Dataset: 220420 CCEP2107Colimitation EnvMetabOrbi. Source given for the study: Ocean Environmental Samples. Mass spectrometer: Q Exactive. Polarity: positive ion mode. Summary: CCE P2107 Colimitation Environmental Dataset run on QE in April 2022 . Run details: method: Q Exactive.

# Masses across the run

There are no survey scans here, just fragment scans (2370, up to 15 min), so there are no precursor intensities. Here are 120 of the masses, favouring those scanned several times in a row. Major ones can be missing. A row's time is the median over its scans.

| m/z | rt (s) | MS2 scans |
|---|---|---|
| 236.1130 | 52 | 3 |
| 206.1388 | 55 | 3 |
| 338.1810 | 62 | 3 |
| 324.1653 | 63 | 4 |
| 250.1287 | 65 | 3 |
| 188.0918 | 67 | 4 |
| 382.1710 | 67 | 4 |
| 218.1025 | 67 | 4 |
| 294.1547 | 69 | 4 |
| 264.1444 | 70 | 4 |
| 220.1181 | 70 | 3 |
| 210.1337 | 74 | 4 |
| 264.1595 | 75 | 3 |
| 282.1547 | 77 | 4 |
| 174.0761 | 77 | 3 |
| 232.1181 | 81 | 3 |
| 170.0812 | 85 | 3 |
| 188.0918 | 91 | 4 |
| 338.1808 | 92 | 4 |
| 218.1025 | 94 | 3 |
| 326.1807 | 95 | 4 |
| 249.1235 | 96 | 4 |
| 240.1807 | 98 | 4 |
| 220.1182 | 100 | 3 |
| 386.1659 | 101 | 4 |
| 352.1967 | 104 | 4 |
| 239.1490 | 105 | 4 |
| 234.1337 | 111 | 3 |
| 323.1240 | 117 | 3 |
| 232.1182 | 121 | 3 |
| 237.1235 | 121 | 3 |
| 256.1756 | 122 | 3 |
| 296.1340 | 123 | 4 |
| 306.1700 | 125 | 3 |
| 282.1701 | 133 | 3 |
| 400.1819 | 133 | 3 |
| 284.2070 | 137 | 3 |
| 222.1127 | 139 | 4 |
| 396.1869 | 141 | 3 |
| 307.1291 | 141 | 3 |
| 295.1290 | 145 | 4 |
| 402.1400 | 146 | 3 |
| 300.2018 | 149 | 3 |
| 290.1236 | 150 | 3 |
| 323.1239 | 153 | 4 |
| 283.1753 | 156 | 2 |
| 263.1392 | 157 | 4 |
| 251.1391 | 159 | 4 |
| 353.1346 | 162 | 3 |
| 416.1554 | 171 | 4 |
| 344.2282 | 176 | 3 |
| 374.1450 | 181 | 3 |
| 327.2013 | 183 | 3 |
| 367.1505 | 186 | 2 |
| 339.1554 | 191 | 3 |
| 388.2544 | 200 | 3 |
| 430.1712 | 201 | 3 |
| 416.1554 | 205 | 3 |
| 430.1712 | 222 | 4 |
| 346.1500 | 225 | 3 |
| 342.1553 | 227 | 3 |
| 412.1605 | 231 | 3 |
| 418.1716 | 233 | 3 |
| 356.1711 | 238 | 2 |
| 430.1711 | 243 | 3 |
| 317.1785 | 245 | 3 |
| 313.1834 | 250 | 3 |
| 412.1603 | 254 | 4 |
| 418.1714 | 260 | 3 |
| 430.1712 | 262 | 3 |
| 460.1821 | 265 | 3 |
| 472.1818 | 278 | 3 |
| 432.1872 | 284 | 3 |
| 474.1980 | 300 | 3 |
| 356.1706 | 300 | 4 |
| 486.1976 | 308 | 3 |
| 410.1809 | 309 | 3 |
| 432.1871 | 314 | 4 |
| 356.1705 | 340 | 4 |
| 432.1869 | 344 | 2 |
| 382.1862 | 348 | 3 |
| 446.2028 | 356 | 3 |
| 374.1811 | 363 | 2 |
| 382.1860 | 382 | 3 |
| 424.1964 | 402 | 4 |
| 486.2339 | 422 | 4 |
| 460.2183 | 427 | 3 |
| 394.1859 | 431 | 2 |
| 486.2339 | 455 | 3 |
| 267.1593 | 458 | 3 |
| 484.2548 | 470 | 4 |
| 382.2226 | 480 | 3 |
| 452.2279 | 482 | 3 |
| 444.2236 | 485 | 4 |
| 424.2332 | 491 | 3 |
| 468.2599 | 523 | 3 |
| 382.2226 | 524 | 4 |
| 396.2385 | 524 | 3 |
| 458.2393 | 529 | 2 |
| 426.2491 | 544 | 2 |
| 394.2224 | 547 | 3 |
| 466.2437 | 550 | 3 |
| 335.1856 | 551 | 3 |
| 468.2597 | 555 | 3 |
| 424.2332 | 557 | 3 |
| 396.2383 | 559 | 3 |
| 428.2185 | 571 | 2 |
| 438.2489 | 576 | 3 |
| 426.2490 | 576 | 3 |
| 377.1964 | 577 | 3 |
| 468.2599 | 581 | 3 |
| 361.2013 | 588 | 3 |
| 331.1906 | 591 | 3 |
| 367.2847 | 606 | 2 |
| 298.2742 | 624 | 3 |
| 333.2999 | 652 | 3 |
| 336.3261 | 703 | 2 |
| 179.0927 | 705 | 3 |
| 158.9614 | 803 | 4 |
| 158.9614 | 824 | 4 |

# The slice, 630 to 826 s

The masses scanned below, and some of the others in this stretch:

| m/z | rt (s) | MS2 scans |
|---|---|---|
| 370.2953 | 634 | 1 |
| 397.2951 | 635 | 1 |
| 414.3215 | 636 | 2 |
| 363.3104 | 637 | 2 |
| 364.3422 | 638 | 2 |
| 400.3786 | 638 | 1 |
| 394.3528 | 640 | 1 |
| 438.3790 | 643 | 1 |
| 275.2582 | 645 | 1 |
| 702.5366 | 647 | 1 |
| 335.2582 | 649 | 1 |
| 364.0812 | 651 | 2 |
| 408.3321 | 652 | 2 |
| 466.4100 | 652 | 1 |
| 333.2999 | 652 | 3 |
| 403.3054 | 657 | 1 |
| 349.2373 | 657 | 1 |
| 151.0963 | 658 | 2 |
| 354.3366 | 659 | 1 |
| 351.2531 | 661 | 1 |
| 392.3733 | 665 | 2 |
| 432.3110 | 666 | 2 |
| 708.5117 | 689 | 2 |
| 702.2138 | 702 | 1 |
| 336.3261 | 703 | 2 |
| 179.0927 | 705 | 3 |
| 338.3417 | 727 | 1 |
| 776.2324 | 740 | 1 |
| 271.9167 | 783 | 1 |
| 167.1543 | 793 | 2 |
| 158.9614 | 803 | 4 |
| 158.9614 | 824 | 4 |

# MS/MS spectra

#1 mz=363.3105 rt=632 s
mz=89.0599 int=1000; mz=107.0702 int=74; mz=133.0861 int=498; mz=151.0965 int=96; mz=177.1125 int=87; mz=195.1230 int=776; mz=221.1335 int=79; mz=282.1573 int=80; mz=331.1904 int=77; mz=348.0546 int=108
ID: Tentatively 3,6,9,12-Tetraoxatetracosan-1-ol, CCCCCCCCCCCCOCCOCCOCCOCCO or a related isomer (C20H42O5, [M+H]+).
Fragment ions: m/z 195.1230 C8H19O5+ | m/z 151.0965 C6H15O4+ | m/z 107.0702 C4H11O3+
Structure candidates for C20H42O5 [M+H]+, most likely first: 0.29 3,6,9,12-Tetraoxatetracosan-1-ol, CCCCCCCCCCCCOCCOCCOCCOCCO | 0.03 2-[2-[2-[2-(3-methylundecoxy)ethoxy]ethoxy]ethoxy]ethanol, CCCCCCCCC(C)CCOCCOCCOCCOCCO | 0.68 something else

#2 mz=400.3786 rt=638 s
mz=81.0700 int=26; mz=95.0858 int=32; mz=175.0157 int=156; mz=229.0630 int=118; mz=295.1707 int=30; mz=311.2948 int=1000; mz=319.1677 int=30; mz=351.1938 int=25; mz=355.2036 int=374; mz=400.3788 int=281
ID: Tentative composition C24H50NO3+.
Fragment ions: m/z 400.3788 C24H50NO3+ precursor | m/z 311.2948 C20H39O2+ (C4H11NO lost)

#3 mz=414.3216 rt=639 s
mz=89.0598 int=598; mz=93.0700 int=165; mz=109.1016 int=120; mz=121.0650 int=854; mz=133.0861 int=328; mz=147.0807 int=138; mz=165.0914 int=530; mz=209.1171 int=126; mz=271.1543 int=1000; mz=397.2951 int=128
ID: C23H44NO5+; most likely C23H40O5 as [M+NH4]+. No structure assigned.
Fragment ions: m/z 397.2951 C23H41O5+ (NH3 lost) | m/z 271.1543 C14H23O5+ | m/z 209.1171 C12H17O3+ | m/z 165.0914 C10H13O2+ | m/z 147.0807 C10H11O+ | m/z 121.0650 C8H9O+ | m/z 109.1016 C8H13+ | m/z 93.0700 C7H9+

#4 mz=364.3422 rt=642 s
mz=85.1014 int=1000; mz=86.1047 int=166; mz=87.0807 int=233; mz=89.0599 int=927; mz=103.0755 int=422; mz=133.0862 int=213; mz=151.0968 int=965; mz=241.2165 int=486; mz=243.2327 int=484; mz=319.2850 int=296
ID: C20H46NO4+; most likely C20H42O4 as [M+NH4]+. No structure assigned.
Fragment ions: m/z 319.2850 C18H39O4+ (C2H7N lost) | m/z 151.0968 C6H15O4+ | m/z 103.0755 C5H11O2+ | m/z 87.0807 C5H11O+ | m/z 85.1014 C6H13+
Structure candidates for C20H42O4 [M+NH4]+, most likely first: 0.11 2-[2-(2-tetradecoxyethoxy)ethoxy]ethanol, CCCCCCCCCCCCCCOCCOCCOCCO | 0.89 something else

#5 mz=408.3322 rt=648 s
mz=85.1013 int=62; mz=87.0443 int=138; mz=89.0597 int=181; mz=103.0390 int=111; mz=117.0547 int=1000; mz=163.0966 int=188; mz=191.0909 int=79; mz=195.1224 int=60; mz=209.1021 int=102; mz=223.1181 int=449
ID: [M+NH4]+ of C21H42O6; probably methyl 2-[2-[2-(2-dodecoxyethoxy)ethoxy]ethoxy]acetate, CCCCCCCCCCCCOCCOCCOCCOCC(=O)OC or a near isomer. Likely class: Carboxylic acids and derivatives.
Fragment ions: m/z 223.1181 C9H19O6+ | m/z 209.1021 C8H17O6+ | m/z 195.1224 C8H19O5+ | m/z 191.0909 C8H15O5+ | m/z 163.0966 C7H15O4+ | m/z 117.0547 C5H9O3+ | m/z 103.0390 C4H7O3+ | m/z 87.0443 C4H7O2+ | m/z 85.1013 C6H13+

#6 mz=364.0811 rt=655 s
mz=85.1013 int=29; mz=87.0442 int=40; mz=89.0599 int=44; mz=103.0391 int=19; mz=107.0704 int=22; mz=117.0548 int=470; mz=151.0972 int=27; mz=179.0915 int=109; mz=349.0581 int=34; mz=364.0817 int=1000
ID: Formula candidates: C12H18N3O8S+, score 0.79. If right, neutral C12H17N3O8S, [M+H]+. Under C12H18N3O8S+: assigned product ions: 179.0915 C7H15O5+, 151.0972 C6H15O4+, 117.0548 C5H9O3+, 107.0704 C4H11O3+, 103.0391 C4H7O3+, 89.0599 C4H9O2+, 87.0442 C4H7O2+, 85.1013 C6H13+.

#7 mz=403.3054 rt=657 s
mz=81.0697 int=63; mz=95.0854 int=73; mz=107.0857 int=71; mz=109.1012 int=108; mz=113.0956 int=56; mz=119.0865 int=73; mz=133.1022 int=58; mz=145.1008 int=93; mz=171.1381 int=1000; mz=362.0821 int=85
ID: Tentatively Triethylene glycol bis(2-ethylhexanoate), CCCCC(CC)C(=O)OCCOCCOCCOC(=O)C(CC)CCCC (C22H42O6, [M+H]+).
Fragment ions: m/z 171.1381 C10H19O2+ | m/z 145.1008 C11H13+ | m/z 133.1022 C10H13+ | m/z 119.0865 C9H11+ | m/z 113.0956 C7H13O+ | m/z 109.1012 C8H13+ | m/z 107.0857 C8H11+ | m/z 95.0854 C7H11+ | m/z 81.0697 C6H9+
Structure candidates for C22H42O6 [M+H]+, most likely first: 0.57 Triethylene glycol bis(2-ethylhexanoate), CCCCC(CC)C(=O)OCCOCCOCCOC(=O)C(CC)CCCC | 0.43 something else

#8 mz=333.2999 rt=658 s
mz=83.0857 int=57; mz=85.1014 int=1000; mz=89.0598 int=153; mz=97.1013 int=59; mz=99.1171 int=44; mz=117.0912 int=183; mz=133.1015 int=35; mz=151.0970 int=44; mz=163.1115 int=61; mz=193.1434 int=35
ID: C19H41O4+; most likely C19H40O4 as [M+H]+. No structure assigned. Likely class: Organooxygen compounds.
Fragment ions: m/z 151.0970 C6H15O4+ | m/z 117.0912 C6H13O2+ | m/z 99.1171 C7H15+ | m/z 97.1013 C7H13+ | m/z 85.1014 C6H13+ | m/z 83.0857 C6H11+
Structure candidates for C19H40O4 [M+H]+, most likely first: 0.26 1-[1-(1-decoxypropan-2-yloxy)propan-2-yloxy]propan-2-ol, CCCCCCCCCCOCC(C)OCC(C)OCC(C)O | 0.11 2-[2-(2-tridecoxyethoxy)ethoxy]ethanol, CCCCCCCCCCCCCOCCOCCOCCO | 0.03 CC(CO)OCC(C)OCC(C)OC(C)(C)C(C)CC(C)(C)C | 0.60 something else

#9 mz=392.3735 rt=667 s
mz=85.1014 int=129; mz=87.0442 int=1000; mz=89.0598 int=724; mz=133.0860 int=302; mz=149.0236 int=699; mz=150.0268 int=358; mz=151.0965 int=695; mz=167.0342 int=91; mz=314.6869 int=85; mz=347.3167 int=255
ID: Tentatively 2-[2-(2-hexadecoxyethoxy)ethoxy]ethanol, CCCCCCCCCCCCCCCCOCCOCCOCCO or a related isomer (C22H46O4, [M+NH4]+).
Fragment ions: m/z 347.3167 C20H43O4+ (C2H7N lost) | m/z 151.0965 C6H15O4+ | m/z 87.0442 C4H7O2+ | m/z 85.1014 C6H13+

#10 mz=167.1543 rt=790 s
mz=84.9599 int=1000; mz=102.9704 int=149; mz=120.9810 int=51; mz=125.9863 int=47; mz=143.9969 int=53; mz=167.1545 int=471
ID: Tentative composition C10H19N2+. This spectrum alone may not be enough to confirm it. Much of the strong signal is not assigned to this ion.

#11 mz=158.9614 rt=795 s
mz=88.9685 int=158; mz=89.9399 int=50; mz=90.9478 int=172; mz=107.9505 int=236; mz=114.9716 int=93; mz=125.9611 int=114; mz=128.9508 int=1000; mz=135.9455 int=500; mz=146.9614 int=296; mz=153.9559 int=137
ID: Likely salt cluster ion.

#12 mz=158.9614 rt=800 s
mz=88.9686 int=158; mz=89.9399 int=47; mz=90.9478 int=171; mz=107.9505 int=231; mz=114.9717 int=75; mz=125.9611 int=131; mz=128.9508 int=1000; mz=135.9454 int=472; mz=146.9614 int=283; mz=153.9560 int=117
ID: Likely salt cluster ion.

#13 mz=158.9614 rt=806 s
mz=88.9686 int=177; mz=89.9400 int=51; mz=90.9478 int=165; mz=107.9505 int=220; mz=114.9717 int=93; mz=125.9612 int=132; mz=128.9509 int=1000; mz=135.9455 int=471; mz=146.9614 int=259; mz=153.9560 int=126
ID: Likely salt cluster ion.

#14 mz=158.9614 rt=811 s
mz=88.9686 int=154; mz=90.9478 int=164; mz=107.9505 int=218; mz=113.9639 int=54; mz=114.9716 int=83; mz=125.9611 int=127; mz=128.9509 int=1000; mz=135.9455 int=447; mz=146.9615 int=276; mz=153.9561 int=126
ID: Likely salt cluster ion.

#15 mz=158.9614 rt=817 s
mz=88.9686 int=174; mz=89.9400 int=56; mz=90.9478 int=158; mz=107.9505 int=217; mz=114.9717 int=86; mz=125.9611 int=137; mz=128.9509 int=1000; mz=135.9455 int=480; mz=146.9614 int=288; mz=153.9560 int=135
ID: Likely salt cluster ion.

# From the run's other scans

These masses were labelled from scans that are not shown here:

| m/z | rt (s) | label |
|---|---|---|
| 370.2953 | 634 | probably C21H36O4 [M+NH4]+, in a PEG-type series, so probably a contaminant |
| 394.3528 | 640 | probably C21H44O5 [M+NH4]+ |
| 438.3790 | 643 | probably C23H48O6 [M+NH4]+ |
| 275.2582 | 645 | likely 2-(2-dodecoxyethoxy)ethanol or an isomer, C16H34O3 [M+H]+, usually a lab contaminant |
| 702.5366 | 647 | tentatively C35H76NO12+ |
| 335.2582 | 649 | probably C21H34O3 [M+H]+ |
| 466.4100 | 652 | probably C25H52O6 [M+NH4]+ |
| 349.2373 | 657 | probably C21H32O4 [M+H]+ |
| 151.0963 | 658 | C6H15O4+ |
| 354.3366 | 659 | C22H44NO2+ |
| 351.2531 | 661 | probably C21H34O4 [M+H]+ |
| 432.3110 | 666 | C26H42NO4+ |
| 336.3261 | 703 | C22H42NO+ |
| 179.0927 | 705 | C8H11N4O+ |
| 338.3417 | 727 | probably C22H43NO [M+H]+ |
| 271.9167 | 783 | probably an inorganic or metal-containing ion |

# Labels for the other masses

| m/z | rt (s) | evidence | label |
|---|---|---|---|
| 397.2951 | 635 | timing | probably [M+H]+ of the molecule that gives 414.3215 (C23H40O5), in a PEG-type series, so probably a contaminant |
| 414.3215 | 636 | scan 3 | probably C23H40O5 [M+NH4]+, in a PEG-type series, so probably a contaminant |
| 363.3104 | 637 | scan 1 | tentatively 3,6,9,12-Tetraoxatetracosan-1-ol or an isomer, C20H42O5 [M+H]+, usually a lab contaminant |
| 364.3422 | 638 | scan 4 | probably C20H42O4 [M+NH4]+ |
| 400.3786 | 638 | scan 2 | tentatively C24H50NO3+ |
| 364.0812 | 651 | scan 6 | unknown |
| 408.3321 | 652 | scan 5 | likely methyl 2-[2-[2-(2-dodecoxyethoxy)ethoxy]ethoxy]acetate or an isomer, C21H42O6 [M+NH4]+, usually a lab contaminant |
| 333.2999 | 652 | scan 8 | probably C19H40O4 [M+H]+ |
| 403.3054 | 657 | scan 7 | tentatively Triethylene glycol bis(2-ethylhexanoate), C22H42O6 [M+H]+, usually a lab contaminant |
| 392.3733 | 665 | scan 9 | tentatively 2-[2-(2-hexadecoxyethoxy)ethoxy]ethanol or an isomer, C22H46O4 [M+NH4]+, usually a lab contaminant |
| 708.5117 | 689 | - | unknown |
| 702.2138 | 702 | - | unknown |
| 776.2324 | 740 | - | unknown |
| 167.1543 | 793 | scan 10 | tentatively C10H19N2+ (the spectrum may be mixed) |
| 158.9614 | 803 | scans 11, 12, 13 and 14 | probably a salt cluster ion |
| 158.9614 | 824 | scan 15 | probably a salt cluster ion |

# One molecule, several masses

- At 636 s, 2 masses probably come from one molecule, C23H40O5, in a PEG-type series, so probably a contaminant: 414.3215 [M+NH4]+ and 397.2951 [M+H]+.